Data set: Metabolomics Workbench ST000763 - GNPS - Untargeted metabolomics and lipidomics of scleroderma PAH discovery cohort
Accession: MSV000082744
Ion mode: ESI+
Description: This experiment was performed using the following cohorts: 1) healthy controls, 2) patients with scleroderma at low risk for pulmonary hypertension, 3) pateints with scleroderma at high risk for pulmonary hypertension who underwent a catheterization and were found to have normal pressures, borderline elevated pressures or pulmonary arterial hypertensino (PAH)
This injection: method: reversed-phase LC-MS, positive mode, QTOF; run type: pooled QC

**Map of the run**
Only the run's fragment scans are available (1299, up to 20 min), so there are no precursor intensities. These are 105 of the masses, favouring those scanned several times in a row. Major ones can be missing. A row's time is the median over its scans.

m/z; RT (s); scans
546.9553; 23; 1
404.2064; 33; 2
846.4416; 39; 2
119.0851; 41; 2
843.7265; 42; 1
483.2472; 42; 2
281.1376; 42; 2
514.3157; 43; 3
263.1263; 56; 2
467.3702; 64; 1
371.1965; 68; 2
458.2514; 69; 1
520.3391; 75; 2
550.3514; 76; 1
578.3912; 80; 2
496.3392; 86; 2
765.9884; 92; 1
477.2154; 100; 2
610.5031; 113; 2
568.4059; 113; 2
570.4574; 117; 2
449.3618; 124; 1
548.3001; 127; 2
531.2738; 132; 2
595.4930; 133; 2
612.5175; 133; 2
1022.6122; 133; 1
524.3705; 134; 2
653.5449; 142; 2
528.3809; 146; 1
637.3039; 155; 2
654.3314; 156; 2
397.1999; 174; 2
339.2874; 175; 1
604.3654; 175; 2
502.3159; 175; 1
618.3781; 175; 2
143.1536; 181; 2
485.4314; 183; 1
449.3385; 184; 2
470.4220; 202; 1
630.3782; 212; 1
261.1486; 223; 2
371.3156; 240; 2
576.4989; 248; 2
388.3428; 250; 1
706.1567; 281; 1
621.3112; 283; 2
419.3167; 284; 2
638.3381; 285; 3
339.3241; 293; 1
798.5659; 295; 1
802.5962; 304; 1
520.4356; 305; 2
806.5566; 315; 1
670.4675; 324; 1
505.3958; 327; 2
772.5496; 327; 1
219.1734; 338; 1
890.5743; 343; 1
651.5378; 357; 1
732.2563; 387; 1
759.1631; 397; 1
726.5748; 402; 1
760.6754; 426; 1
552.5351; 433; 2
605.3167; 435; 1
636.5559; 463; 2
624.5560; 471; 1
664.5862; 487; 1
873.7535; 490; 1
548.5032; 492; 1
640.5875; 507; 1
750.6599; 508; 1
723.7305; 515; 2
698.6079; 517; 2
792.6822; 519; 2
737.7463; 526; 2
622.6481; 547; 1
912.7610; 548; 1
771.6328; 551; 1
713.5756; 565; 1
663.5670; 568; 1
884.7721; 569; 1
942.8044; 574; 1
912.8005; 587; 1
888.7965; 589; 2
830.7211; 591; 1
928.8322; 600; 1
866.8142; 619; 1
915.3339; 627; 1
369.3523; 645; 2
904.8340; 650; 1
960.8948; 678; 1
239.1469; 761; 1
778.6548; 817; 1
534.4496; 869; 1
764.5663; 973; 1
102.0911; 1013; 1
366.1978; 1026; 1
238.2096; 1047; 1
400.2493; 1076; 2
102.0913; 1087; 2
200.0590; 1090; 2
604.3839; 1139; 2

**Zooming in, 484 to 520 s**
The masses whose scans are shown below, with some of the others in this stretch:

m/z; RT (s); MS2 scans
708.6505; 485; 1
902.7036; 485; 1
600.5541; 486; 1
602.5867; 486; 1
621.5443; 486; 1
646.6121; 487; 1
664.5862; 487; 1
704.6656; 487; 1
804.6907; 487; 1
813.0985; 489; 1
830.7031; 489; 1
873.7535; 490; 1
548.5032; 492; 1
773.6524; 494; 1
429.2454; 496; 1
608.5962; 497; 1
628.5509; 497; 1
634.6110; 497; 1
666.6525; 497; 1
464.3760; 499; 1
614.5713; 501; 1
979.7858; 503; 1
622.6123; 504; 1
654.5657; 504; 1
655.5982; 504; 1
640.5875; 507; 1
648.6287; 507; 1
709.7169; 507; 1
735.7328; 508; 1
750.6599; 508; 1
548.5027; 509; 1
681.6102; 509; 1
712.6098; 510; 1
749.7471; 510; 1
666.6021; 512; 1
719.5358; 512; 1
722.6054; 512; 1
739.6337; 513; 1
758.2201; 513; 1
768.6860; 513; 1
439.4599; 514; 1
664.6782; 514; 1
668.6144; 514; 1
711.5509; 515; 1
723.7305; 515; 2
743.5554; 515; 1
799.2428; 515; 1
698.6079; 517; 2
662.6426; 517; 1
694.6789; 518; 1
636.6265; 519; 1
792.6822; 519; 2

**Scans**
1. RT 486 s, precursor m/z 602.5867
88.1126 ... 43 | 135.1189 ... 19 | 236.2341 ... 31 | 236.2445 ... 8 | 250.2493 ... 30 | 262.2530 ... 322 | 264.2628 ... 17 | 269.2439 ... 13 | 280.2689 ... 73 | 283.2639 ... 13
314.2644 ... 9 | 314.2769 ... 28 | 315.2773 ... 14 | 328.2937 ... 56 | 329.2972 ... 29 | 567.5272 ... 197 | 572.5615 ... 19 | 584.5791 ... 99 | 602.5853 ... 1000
Tentatively the lipid Cer 40:2;O2 (C40H77NO3, [M+H-H2O]+). This scan alone may not settle the call.
Peak assignments: 602.5853 C40H76NO2+ precursor | 584.5791 C40H74NO+ (H2O lost) | 283.2639 C18H35O2+ | 262.2530 C18H32N+ | 88.1126 C5H14N+

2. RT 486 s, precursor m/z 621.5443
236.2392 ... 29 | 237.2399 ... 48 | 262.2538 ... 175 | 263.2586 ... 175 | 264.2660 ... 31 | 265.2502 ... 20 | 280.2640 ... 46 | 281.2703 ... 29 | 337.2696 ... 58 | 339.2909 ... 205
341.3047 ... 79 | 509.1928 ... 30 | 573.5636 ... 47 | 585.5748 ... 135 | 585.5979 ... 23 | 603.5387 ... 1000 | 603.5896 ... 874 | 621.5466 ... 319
Ion formula probably C39H73O5+.

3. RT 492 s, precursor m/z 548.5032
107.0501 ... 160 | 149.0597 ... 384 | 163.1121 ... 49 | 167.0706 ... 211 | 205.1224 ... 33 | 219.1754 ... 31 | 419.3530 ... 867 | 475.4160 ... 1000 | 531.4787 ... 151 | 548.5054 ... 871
Likely Irganox 1076, CCCCCCCCCCCCCCCCCCOC(=O)CCc1cc(C(C)(C)C)c(O)c(C(C)(C)C)c1 or a close isomer (C35H62O3, [M+NH4]+). Class: Fatty Acyls.
Peak assignments: 548.5054 C35H66NO3+ precursor | 531.4787 C35H63O3+ (NH3 lost) | 475.4160 C31H55O3+ (C4H11N lost) | 419.3530 C27H47O3+ | 167.0706 C9H11O3+ | 163.1121 C11H15O+ | 149.0597 C9H9O2+ | 107.0501 C7H7O+
Candidates for C35H62O3 [M+NH4]+, with the chance of each: Irganox 1076, CCCCCCCCCCCCCCCCCCOC(=O)CCc1cc(C(C)(C)C)c(O)c(C(C)(C)C)c1, p=39% | octadecyl 3-(2,3-ditert-butyl-4-hydroxyphenyl)propanoate, CCCCCCCCCCCCCCCCCCOC(=O)CCc1ccc(O)c(C(C)(C)C)c1C(C)(C)C, p=3% | not listed, p=58%

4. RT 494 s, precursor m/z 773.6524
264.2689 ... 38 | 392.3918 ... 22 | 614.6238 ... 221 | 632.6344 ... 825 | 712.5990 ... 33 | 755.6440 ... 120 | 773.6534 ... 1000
Tentatively the lipid PE-Cer 42:1;O2 (C44H89N2O6P, [M+H]+).
Peak assignments: 773.6534 C44H90N2O6P+ precursor | 755.6440 C44H88N2O5P+ (H2O lost) | 712.5990 C42H83NO5P+ (C2H7NO lost) | 632.6344 C42H82NO2+ | 614.6238 C42H80NO+ | 264.2689 C18H34N+

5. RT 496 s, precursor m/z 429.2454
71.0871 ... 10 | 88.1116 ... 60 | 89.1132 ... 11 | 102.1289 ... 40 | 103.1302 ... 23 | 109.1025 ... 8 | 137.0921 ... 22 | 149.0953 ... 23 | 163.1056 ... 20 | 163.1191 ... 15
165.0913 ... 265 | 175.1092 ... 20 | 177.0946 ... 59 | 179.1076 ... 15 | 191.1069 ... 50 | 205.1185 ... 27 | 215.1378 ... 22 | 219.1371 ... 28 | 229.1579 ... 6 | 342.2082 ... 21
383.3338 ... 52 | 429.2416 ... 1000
Small ions: 102.1289 C6H16N+, 88.1116 C5H14N+.

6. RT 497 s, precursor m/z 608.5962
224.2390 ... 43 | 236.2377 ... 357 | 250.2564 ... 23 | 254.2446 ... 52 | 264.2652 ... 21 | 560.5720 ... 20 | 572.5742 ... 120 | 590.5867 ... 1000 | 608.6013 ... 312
Tentatively the lipid Cer 39:1;O2 (C39H77NO3, [M+H]+).
Peak assignments: 608.6013 C39H78NO3+ precursor | 590.5867 C39H76NO2+ (H2O lost) | 572.5742 C39H74NO+ (2 H2O lost) | 236.2377 C16H30N+ | 224.2390 C15H30N+

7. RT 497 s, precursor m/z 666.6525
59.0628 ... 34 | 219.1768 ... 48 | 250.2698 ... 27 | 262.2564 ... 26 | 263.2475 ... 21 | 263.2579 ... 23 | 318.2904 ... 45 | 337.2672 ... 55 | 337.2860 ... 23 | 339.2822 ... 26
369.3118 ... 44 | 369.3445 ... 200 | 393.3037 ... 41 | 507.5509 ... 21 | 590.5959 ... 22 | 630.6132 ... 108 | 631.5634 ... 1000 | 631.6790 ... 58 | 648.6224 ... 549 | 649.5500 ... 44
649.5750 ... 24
Reads as inorganic or metal-containing ion.

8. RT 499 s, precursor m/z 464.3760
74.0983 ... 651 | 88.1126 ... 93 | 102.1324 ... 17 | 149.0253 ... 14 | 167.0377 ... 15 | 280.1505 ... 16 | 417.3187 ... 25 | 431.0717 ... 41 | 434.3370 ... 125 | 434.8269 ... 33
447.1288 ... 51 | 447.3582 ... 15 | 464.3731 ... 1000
Ion formula probably C28H50NO4+. This scan alone may not settle the call.

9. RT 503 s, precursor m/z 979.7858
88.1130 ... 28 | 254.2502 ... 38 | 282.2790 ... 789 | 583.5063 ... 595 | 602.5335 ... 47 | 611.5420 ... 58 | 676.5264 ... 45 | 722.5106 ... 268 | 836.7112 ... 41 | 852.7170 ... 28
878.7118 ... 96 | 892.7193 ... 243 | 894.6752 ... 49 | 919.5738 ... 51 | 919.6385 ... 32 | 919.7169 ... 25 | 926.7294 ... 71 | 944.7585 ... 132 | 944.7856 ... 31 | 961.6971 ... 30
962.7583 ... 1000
Ion C57H108N2O8P+, likely [M+NH4]+ of C57H104NO8P; structure open. Class: Glycerophospholipids.
Peak assignments: 962.7583 C57H105NO8P+ (NH3 lost) | 892.7193 C53H99NO7P+ (C4H9NO lost) | 722.5106 C41H73NO7P+ | 676.5264 C37H75NO7P+ | 282.2790 C18H36NO+
Candidates for C57H104NO8P [M+NH4]+, with the chance of each: CCC=CCC=CCC=CCC=CCC=CCCCCCCCCCCCCCCCCCCCC(=O)OCC(O)COP(=O)(O)OCCNC(=O)CCCCCCCCCCCCCCC, p=23% | CCCCCC=CCC=CCC=CCC=CCC=CCCC(=O)OC(COCCCCCCCCCCCCCC)COP(=O)(O)OCCNC(=O)CCCCCCCCCCCCCCC, p=15% | CCC=CCC=CCC=CCC=CCC=CCCCC(=O)OC(COCCCCCCCCCCCCCCCC)COP(=O)(O)OCCNC(=O)CCCCCCCCCCCCCCC, p=6% | CCC=CCC=CCC=CCC=CCCCCC(=O)OC(COCCCCCCCCCCC=CCCCCCC)COP(=O)(O)OCCNC(=O)CCCCCCCCCCCCCCC, p=4% | not listed, p=52%

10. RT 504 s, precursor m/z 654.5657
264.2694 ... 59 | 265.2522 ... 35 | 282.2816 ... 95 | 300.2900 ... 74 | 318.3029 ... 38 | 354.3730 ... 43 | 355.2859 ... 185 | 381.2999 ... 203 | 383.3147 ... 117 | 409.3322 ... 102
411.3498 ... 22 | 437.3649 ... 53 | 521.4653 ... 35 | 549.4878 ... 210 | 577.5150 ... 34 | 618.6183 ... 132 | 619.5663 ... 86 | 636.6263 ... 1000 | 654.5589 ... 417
Ion formula probably C39H76NO6+.

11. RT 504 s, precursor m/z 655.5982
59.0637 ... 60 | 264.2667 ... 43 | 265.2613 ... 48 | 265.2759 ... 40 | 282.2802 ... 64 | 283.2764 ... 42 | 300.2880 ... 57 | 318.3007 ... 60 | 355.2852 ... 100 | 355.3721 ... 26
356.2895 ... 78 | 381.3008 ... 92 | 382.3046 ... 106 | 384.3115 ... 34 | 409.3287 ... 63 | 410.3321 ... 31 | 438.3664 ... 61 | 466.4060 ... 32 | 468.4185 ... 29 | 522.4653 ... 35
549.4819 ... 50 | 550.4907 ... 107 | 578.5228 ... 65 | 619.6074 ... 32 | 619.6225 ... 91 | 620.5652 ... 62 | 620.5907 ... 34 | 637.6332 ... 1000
Ion formula probably C39H79N2O5+. This ion alone may not settle the call.

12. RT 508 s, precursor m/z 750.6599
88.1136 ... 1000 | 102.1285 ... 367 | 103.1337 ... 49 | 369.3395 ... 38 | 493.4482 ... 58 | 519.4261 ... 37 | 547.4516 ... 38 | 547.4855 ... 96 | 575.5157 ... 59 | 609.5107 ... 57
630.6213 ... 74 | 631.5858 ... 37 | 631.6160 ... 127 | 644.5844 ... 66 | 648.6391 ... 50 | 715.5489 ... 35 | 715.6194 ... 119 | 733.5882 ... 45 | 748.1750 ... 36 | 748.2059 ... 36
Ion formula probably C46H88NO6+. This scan alone may not settle the call.

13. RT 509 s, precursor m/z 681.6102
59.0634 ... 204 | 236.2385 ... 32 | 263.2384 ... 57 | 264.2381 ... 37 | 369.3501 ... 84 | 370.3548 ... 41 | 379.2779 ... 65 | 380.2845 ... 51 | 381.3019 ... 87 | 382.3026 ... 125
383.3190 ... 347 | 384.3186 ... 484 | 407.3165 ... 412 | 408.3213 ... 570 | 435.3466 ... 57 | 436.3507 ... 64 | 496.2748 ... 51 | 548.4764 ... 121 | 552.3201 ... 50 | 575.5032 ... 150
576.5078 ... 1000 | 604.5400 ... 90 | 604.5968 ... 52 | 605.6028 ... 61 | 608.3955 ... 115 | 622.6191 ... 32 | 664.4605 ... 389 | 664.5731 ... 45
Ion formula probably C41H81N2O5+. This ion alone may not settle the call.

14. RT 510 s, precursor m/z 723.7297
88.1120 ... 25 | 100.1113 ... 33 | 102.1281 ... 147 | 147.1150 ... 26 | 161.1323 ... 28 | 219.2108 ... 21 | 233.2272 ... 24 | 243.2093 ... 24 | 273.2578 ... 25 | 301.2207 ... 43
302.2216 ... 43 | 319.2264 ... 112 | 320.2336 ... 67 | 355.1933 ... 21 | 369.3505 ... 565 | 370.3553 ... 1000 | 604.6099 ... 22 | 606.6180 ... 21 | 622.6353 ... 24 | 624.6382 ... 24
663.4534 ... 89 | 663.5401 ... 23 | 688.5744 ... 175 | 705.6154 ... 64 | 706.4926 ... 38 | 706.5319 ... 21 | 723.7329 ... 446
Small ions: 102.1281 C6H16N+. Formula candidates: C46H95N2O3+ 0.25.

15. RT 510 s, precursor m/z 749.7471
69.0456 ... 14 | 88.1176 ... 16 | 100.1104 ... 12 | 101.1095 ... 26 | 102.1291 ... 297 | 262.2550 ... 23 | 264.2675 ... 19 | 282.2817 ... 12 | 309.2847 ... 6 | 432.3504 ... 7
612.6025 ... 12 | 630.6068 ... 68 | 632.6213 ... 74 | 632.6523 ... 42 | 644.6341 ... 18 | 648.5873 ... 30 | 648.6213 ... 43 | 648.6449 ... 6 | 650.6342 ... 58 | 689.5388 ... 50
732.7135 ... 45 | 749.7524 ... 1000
Small ions: 102.1291 C6H16N+. Formula candidates: C48H97N2O3+ 0.17.

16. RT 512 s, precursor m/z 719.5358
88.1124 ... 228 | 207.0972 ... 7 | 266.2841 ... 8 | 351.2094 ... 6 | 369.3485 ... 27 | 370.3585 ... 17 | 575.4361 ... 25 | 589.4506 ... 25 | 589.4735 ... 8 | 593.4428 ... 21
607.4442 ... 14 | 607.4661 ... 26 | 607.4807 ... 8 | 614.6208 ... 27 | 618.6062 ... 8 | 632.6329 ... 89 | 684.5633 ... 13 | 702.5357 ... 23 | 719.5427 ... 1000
Ion formula C45H76KO4+; adduct and structure open. This ion alone may not settle the call.

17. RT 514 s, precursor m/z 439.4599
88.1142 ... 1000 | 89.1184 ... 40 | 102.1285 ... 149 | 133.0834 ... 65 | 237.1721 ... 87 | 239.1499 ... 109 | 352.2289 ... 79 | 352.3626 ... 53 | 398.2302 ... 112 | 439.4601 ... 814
Ion formula probably C28H59N2O+. This scan alone may not settle the call.

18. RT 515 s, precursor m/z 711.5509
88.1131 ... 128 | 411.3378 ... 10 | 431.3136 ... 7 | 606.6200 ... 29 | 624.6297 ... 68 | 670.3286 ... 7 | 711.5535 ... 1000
Ion formula probably C43H76NaO6+. This ion alone may not settle the call.

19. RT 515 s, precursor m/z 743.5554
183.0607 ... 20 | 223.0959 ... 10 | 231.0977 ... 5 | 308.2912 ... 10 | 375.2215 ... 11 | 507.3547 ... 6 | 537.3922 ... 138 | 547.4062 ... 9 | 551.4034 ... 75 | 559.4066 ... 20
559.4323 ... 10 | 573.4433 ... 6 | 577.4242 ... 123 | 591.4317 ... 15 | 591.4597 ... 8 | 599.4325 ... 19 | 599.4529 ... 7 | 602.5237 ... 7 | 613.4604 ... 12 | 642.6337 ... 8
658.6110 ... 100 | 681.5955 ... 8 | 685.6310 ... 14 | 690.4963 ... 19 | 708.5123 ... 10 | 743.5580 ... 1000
Ion formula probably C47H76NaO5+. This ion alone may not settle the call.

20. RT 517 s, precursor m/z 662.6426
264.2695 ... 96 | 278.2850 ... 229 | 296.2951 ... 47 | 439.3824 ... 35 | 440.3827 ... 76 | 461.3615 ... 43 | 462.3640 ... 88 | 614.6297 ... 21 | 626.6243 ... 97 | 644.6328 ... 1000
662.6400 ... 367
Tentatively the lipid Cer 43:2;O2 (C43H83NO3, [M+H]+).
Peak assignments: 662.6400 C43H84NO3+ precursor | 644.6328 C43H82NO2+ (H2O lost) | 626.6243 C43H80NO+ (2 H2O lost) | 296.2951 C19H38NO+ | 278.2850 C19H36N+ | 264.2695 C18H34N+

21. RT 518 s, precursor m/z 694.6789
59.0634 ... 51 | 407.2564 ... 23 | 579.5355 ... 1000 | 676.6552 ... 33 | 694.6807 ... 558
Reads as inorganic or metal-containing ion.

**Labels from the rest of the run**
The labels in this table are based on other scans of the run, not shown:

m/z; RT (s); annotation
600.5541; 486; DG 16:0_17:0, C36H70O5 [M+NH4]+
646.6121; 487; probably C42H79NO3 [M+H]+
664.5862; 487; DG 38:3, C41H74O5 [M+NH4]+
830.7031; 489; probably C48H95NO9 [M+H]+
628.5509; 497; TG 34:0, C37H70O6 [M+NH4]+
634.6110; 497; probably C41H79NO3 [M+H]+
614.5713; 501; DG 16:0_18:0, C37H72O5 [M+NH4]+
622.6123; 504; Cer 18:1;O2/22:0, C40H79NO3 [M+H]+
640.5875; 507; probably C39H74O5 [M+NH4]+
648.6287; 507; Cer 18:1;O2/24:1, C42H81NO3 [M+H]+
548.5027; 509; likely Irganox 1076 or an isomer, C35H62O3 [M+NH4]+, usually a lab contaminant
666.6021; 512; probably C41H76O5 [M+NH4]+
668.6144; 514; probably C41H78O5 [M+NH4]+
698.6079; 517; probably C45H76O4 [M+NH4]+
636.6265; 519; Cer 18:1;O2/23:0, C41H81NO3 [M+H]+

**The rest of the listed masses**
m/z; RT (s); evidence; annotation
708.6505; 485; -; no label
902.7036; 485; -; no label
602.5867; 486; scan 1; tentatively Cer 40:2;O2, C40H77NO3 [M+H-H2O]+
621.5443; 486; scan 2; tentatively C39H73O5+
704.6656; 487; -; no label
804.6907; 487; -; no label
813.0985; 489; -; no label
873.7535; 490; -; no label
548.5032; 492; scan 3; likely Irganox 1076 or an isomer, C35H62O3 [M+NH4]+, usually a lab contaminant
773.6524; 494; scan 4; tentatively PE-Cer 42:1;O2, C44H89N2O6P [M+H]+
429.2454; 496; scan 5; no label
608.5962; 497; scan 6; tentatively Cer 39:1;O2, C39H77NO3 [M+H]+
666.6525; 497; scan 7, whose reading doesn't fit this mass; no label
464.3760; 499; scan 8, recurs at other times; tentatively C28H50NO4+ (perhaps background, or a peak's tail)
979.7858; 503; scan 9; probably C57H104NO8P [M+NH4]+
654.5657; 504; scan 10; tentatively C39H76NO6+
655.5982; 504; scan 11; tentatively C39H79N2O5+
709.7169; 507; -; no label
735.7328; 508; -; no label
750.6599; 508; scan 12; tentatively C46H88NO6+
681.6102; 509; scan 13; tentatively C41H81N2O5+
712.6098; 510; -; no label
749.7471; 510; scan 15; no label
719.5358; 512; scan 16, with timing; probably [M+K]+ of the molecule that gives 698.6079 (C45H76O4)
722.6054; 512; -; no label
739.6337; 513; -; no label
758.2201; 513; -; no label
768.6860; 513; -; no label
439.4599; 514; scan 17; tentatively C28H59N2O+
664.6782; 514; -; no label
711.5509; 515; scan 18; tentatively C43H76NaO6+
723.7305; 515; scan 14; no label
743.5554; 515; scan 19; tentatively C47H76NaO5+
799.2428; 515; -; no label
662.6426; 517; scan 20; tentatively Cer 43:2;O2, C43H83NO3 [M+H]+
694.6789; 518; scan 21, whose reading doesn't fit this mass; no label
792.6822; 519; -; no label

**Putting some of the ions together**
- At 517 s, 2 masses probably come from one molecule, C45H76O4: 698.6079 [M+NH4]+ and 719.5358 [M+K]+.